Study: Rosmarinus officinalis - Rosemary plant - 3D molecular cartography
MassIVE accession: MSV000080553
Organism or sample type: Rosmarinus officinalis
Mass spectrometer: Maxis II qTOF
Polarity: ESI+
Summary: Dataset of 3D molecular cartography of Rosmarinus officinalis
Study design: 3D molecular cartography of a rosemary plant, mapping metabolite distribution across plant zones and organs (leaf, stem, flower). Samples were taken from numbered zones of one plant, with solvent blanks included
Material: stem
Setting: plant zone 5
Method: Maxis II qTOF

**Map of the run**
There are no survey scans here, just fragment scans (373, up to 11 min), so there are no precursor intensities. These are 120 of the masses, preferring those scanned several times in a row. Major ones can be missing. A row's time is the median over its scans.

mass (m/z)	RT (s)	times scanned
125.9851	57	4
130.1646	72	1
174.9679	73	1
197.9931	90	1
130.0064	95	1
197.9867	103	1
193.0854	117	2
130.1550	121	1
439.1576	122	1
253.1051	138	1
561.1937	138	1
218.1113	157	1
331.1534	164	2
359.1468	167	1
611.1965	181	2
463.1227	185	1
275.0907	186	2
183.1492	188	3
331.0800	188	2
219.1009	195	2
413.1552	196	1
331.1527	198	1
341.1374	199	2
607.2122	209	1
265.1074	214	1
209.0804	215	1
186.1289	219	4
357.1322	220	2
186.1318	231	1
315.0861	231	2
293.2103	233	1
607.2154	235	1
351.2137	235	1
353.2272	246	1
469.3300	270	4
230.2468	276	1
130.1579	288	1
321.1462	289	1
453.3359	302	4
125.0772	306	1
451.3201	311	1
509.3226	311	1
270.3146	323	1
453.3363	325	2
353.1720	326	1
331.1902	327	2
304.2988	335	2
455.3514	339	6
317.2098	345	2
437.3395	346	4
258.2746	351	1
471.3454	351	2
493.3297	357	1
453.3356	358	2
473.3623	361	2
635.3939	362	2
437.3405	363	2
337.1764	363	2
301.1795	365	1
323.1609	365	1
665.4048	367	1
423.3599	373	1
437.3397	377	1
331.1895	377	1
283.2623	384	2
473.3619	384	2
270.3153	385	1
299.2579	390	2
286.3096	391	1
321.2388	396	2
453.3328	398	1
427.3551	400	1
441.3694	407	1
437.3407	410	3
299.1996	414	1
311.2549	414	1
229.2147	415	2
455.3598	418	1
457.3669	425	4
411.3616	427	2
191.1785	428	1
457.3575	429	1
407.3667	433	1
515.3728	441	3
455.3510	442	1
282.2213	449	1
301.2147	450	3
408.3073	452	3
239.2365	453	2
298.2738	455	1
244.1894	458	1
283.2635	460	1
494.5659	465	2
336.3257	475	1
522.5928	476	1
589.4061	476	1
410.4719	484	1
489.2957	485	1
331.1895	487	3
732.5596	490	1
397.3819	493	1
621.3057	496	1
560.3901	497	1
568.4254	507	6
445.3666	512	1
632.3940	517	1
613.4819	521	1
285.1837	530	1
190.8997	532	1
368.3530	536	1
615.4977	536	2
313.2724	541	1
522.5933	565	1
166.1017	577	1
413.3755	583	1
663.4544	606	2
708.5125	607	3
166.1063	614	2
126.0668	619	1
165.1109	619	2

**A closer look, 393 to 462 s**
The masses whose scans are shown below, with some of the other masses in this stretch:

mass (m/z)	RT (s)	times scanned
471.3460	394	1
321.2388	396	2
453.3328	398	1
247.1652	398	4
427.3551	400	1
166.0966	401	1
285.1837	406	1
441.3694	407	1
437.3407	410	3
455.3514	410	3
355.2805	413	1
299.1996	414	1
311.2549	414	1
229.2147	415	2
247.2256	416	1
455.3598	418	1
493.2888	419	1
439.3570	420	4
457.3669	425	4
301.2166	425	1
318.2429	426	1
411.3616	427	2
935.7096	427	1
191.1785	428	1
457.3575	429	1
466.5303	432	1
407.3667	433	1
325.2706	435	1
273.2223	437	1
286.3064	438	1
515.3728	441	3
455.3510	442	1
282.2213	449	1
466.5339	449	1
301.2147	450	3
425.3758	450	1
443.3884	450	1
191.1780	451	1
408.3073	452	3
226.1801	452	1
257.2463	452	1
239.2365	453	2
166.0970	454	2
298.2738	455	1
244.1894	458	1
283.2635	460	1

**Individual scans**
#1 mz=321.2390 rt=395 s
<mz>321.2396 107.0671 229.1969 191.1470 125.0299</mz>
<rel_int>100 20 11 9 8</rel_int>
Ion formula probably C18H34NaO3+. This ion alone may not settle the call.

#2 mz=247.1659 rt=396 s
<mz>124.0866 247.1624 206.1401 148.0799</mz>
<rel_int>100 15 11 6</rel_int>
Ion formula probably C12H19N6+. A better scan would help confirm this.
Fragment ions:
206.1401 C10H16N5+ (loss of C2H3N)
124.0866 C6H10N3+ (loss of C6H9N3)

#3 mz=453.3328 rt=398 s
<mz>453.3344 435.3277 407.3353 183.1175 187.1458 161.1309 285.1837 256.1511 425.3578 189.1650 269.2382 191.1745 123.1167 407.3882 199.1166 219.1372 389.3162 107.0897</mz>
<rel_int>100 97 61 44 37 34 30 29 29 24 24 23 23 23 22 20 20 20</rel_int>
Ion formula probably C30H45O3+. A better scan would help confirm this.

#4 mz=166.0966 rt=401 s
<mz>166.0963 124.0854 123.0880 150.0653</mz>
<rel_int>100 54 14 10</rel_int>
Likely formula C8H11N3O ([M+H]+, ion C8H12N3O+). A better scan would help confirm this.
Fragment ions:
166.0963 precursor
150.0653 C7H8N3O+ (loss of CH4)
124.0854 C6H10N3+ (loss of C2H2O)

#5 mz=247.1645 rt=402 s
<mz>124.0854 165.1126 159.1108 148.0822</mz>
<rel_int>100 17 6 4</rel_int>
Ion formula probably C11H23N2O4+.

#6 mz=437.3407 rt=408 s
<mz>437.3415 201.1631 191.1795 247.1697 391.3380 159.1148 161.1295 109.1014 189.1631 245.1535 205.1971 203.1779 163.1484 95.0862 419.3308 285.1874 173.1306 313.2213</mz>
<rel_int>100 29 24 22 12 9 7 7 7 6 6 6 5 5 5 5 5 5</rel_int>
The ion is C30H45O2+. Class: Prenol lipids.
Fragment ions:
437.3415 precursor
419.3308 C30H43O+ (loss of H2O)
391.3380 C29H43+ (loss of CH2O2)
247.1697 C16H23O2+ (loss of C14H22)
245.1535 C16H21O2+ (loss of C14H24)
203.1779 C15H23+
201.1631 C15H21+
191.1795 C14H23+
189.1631 C14H21+
163.1484 C12H19+
109.1014 C8H13+
95.0862 C7H11+

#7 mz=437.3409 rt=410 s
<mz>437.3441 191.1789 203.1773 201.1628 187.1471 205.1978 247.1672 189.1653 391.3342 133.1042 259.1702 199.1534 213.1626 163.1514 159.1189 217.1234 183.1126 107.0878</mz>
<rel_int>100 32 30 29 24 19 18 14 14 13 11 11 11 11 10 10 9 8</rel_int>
The ion is C30H45O2+.

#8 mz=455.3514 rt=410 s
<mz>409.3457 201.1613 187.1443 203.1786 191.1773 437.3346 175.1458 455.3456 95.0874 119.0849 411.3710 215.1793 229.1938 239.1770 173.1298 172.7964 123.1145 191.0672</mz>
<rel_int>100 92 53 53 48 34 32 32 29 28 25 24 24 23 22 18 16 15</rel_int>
The ion is C30H47O3+. Much of the strong signal is not assigned to this ion.

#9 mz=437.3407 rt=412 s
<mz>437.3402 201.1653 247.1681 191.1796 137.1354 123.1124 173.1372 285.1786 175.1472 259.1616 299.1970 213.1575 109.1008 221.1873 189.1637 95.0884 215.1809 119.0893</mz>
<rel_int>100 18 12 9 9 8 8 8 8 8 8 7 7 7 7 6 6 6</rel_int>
The ion is C30H45O2+.

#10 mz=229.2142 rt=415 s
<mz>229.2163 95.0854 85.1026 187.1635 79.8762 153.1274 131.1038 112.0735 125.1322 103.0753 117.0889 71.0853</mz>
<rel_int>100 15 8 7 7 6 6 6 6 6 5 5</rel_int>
The ion is C14H29O2+. A better scan would help confirm this.

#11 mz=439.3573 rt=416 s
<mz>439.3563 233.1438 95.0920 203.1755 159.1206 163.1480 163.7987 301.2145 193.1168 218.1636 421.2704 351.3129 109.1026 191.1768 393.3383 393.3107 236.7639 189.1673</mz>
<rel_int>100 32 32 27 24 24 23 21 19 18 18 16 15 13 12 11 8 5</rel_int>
Ion formula probably C30H47O2+. Much of the strong signal is not assigned to this ion.

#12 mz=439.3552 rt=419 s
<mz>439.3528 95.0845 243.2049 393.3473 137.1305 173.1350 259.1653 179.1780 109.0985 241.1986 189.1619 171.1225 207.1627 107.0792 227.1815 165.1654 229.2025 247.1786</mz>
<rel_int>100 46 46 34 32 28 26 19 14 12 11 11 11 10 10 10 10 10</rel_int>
The ion is C30H47O2+.

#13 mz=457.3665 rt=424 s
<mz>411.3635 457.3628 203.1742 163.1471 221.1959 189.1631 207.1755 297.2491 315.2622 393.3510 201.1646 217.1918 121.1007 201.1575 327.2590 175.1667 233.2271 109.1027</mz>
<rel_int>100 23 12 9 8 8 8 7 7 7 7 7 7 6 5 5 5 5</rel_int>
Likely formula C30H48O3 ([M+H]+, ion C30H49O3+). Class: Prenol lipids.
Ranked candidates for C30H48O3 [M+H]+:
Betulinic Acid, C=C(C)C1CCC2(C(=O)O)CCC3(C)C(CCC4C5(C)CCC(O)C(C)(C)C5CCC43C)C12, p=0.07
Ursolic acid, CC1CCC2(C(=O)O)CCC3(C)C(=CCC4C5(C)CCC(O)C(C)(C)C5CCC43C)C2C1C, p=0.05
Oleanolic acid, CC1(C)CCC2(C(=O)O)CCC3(C)C(=CCC4C5(C)CCC(O)C(C)(C)C5CCC43C)C2C1, p=0.04
other, p=0.84
Fragment ions:
457.3628 precursor
411.3635 C29H47O+ (loss of CH2O2)
393.3510 C29H45+ (loss of CH2O2 + H2O)
233.2271 C17H29+
207.1755 C14H23O+
201.1646 C15H21+
189.1631 C14H21+
163.1471 C12H19+
121.1007 C9H13+

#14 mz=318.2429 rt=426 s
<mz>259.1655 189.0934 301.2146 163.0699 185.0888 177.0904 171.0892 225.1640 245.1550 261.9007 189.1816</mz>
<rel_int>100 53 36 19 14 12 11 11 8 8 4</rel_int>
The ion is C20H32NO2+. A better scan would help confirm this. Much of the strong signal is not assigned to this ion.

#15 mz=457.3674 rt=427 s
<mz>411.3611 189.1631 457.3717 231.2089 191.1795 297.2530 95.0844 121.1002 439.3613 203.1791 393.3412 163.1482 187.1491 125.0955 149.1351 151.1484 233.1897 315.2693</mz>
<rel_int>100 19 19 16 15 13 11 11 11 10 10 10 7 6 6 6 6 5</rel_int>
Likely formula C30H48O3 ([M+H]+, ion C30H49O3+). Class: Prenol lipids.
Ranked candidates for C30H48O3 [M+H]+:
Ursolic acid, CC1CCC2(C(=O)O)CCC3(C)C(=CCC4C5(C)CCC(O)C(C)(C)C5CCC43C)C2C1C, p=0.14
CC(C)C1CCC2(C(=O)O)CCC3(C)C(CCC4C5(C)CCC(=O)C(C)(C)C5CCC43C)C12, p=0.11
Oleanolic acid, CC1(C)CCC2(C(=O)O)CCC3(C)C(=CCC4C5(C)CCC(O)C(C)(C)C5CCC43C)C2C1, p=0.08
Bacosine, C=C(C)C1CCC2(C)CCC3(C(=O)O)C(CCC4C5(C)CCC(O)C(C)(C)C5CCC43C)C12, p=0.04
28-oxoallobetulin, CC1(C)CCC23CCC4(C)C(CCC5C6(C)CCC(O)C(C)(C)C6CCC54C)C2C1OC3=O, p=0.04
other, p=0.59
Fragment ions:
457.3717 precursor
411.3611 C29H47O+ (loss of CH2O2)
315.2693 C22H35O+ (loss of C8H14O2)
233.1897 C16H25O+
231.2089 C17H27+
203.1791 C15H23+
191.1795 C14H23+
189.1631 C14H21+
187.1491 C14H19+
163.1482 C12H19+
151.1484 C11H19+
125.0955 C8H13O+
121.1002 C9H13+
95.0844 C7H11+

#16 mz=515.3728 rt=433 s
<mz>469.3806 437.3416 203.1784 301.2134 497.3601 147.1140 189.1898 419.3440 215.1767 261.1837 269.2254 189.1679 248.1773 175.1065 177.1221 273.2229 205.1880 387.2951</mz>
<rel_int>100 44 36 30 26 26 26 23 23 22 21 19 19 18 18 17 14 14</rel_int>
Ion formula probably C32H51O5+. Much of the strong signal is not assigned to this ion.

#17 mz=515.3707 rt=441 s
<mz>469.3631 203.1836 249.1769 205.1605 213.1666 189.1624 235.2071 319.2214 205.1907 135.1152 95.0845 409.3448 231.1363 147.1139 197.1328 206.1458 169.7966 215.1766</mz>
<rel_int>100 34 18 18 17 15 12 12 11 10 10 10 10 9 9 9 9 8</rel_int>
Likely formula C32H50O5 ([M+H]+, ion C32H51O5+).
Fragment ions:
469.3631 C31H49O3+ (loss of CH2O2)
409.3448 C29H45O+ (loss of C3H6O4)
231.1363 C15H19O2+
197.1328 C15H17+
189.1624 C14H21+
95.0845 C7H11+

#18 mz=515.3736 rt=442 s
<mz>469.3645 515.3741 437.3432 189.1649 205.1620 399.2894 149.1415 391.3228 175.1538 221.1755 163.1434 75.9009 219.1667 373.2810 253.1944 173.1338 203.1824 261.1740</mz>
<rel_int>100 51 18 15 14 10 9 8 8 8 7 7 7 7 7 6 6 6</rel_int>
Likely formula C32H50O5 ([M+H]+, ion C32H51O5+).
Ranked candidates for C32H50O5 [M+H]+:
3-O-Acetylcorosolic acid, CC(=O)OC1C(O)CC2(C)C(CCC3(C)C2CC=C2C4C(C)C(C)CCC4(C(=O)O)CCC23C)C1(C)C, p=0.10
COC(=O)C12CCC(C)(C)CC1C1=CCC3C4(C)CC(OC=O)C(O)C(C)(C)C4CCC3(C)C1(C)CC2, p=0.03
other, p=0.87
Fragment ions:
515.3741 precursor
469.3645 C31H49O3+ (loss of CH2O2)
437.3432 C30H45O2+ (loss of C2H6O3)
399.2894 C26H39O3+ (loss of C6H12O2)
391.3228 C25H43O3+ (loss of C7H8O2)
253.1944 C19H25+
221.1755 C11H25O4+

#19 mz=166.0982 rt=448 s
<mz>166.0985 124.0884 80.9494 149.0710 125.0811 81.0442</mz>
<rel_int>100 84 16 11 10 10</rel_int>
Mass differences fit NH3 to 149.0710, C2H2O to 124.0884. Candidate ion formulas, none certain: C8H12N3O+ 0.56. The first would be C8H11N3O as [M+H]+. Assuming C8H12N3O+: assigned ions: 149.0710 C8H9N2O+, 81.0442 C4H5N2+.

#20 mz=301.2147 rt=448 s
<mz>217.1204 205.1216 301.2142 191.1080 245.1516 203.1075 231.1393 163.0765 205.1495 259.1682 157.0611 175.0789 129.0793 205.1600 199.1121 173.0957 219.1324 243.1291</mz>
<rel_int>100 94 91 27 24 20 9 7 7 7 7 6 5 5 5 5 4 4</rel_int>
The ion is C20H29O2+. Class: Prenol lipids.
Ranked candidates for C20H28O2 [M+H]+:
Sugiol, CC(C)c1cc2c(cc1O)C1(C)CCCC(C)(C)C1CC2=O, p=0.06
CC(C)c1cc2c3c(c1O)OC1CCC(C)(C)C(CC2)C31C, p=0.04
other, p=0.90
Fragment ions:
301.2142 precursor
259.1682 C17H23O2+ (loss of C3H6)
245.1516 C16H21O2+ (loss of C4H8)
231.1393 C15H19O2+ (loss of C5H10)
217.1204 C14H17O2+ (loss of C6H12)
205.1216 C13H17O2+ (loss of C7H12)
203.1075 C13H15O2+ (loss of C7H14)
199.1121 C14H15O+ (loss of C6H14O)
173.0957 C12H13O+ (loss of C8H16O)

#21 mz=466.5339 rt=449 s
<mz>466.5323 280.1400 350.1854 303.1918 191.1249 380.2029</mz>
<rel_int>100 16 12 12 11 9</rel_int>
Ion formula probably C32H68N+.

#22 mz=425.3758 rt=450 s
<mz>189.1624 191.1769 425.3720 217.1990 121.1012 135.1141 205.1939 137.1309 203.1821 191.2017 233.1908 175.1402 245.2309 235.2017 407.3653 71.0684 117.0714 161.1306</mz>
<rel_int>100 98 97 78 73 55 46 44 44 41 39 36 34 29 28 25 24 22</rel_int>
Mass differences fit H2O to 407.3653. Fragments with one fitting formula: 121.1012 C9H13+.

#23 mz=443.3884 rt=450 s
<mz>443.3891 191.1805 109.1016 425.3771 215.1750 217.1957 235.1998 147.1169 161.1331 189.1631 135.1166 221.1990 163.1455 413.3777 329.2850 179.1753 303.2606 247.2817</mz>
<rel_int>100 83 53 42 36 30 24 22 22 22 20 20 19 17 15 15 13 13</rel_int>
The ion is C30H51O2+. Class: Prenol lipids.
Fragment ions:
443.3891 precursor
425.3771 C30H49O+ (loss of H2O)
413.3777 C29H49O+ (loss of CH2O)
329.2850 C23H37O+ (loss of C7H14O)
217.1957 C16H25+
191.1805 C14H23+
189.1631 C14H21+
161.1331 C12H17+
147.1169 C11H15+
135.1166 C10H15+
109.1016 C8H13+

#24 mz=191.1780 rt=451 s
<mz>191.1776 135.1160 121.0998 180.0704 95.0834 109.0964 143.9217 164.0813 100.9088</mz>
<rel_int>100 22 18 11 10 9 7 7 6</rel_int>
The ion is C14H23+. A better scan would help confirm this.

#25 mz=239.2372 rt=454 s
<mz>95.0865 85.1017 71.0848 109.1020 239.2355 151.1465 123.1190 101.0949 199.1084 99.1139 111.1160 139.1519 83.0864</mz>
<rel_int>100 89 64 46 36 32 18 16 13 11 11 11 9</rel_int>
[M+H-H2O]+ of C16H32O2; a weak lead is Palmitic acid, CCCCCCCCCCCCCCCC(=O)O or something close to it. Class: Fatty Acyls.
Fragment ions:
239.2355 precursor
111.1160 C8H15+ (loss of C8H16O)
109.1020 C8H13+ (loss of C8H18O)
101.0949 C6H13O+ (loss of C10H18)
95.0865 C7H11+ (loss of C9H20O)
85.1017 C6H13+ (loss of C10H18O)
83.0864 C6H11+ (loss of C10H20O)
71.0848 C5H11+ (loss of C11H20O)

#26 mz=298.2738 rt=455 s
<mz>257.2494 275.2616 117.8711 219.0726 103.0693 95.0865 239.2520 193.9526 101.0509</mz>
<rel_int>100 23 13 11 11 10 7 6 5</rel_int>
Ion formula probably C18H36NO2+. A better scan would help confirm this.

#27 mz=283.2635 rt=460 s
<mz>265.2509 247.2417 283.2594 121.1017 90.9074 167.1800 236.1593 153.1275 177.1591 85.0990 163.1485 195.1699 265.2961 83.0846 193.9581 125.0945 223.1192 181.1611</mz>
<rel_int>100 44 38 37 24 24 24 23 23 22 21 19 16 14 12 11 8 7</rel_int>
Likely formula C18H34O2 ([M+H]+, ion C18H35O2+).
Fragment ions:
283.2594 precursor
265.2509 C18H33O+ (loss of H2O)
247.2417 C18H31+ (loss of 2 H2O)
167.1800 C12H23+ (loss of C6H12O2)
153.1275 C10H17O+ (loss of C8H18O)
121.1017 C9H13+
83.0846 C6H11+

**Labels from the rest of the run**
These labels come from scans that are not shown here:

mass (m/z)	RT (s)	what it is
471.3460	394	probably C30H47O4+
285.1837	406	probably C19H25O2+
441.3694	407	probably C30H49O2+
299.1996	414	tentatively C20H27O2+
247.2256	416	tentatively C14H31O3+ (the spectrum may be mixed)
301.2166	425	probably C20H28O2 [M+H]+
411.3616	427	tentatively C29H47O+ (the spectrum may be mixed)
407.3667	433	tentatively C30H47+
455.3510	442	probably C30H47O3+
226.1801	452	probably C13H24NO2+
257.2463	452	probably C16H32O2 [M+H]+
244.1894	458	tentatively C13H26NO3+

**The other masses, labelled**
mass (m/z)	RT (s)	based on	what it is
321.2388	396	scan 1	tentatively C18H34NaO3+
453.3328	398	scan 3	tentatively C30H45O3+
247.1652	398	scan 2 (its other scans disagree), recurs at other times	tentatively C12H19N6+ (perhaps background, or a peak's tail)
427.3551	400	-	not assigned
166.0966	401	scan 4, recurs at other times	probably C8H11N3O [M+H]+ (perhaps background, or a peak's tail)
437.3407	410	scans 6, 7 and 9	C30H45O2+
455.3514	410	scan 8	probably C30H47O3+ (the spectrum may be mixed)
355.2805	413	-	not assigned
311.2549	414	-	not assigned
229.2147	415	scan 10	probably C14H29O2+
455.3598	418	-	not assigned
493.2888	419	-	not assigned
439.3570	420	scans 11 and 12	tentatively C30H47O2+ (the spectrum may be mixed)
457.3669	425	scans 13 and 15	probably C30H48O3 [M+H]+
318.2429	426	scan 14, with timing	probably [M+NH4]+ of the molecule that gives 301.2166 (C20H28O2)
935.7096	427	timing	probably [2M+Na]+ of the molecule that gives 457.3669 (C30H48O3)
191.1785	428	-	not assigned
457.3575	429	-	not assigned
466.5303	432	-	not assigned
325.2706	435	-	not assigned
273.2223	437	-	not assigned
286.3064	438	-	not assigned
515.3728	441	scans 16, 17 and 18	probably C32H50O5 [M+H]+
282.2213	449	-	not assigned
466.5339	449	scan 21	tentatively C32H68N+
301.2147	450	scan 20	C20H29O2+
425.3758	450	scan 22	not assigned
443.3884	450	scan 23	C30H51O2+
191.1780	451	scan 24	probably C14H23+
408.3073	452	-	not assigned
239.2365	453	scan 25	tentatively Palmitic acid or an isomer, C16H32O2 [M+H-H2O]+
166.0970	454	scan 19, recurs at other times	not assigned (perhaps background, or a peak's tail)
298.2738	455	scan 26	tentatively C18H36NO2+
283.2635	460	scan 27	probably C18H34O2 [M+H]+

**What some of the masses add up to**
- At 425 s, 2 masses probably come from one molecule, C30H48O3: 457.3669 [M+H]+ and 935.7096 [2M+Na]+.
- At 425 s, 2 masses probably come from one molecule, C20H28O2: 301.2166 [M+H]+ and 318.2429 [M+NH4]+.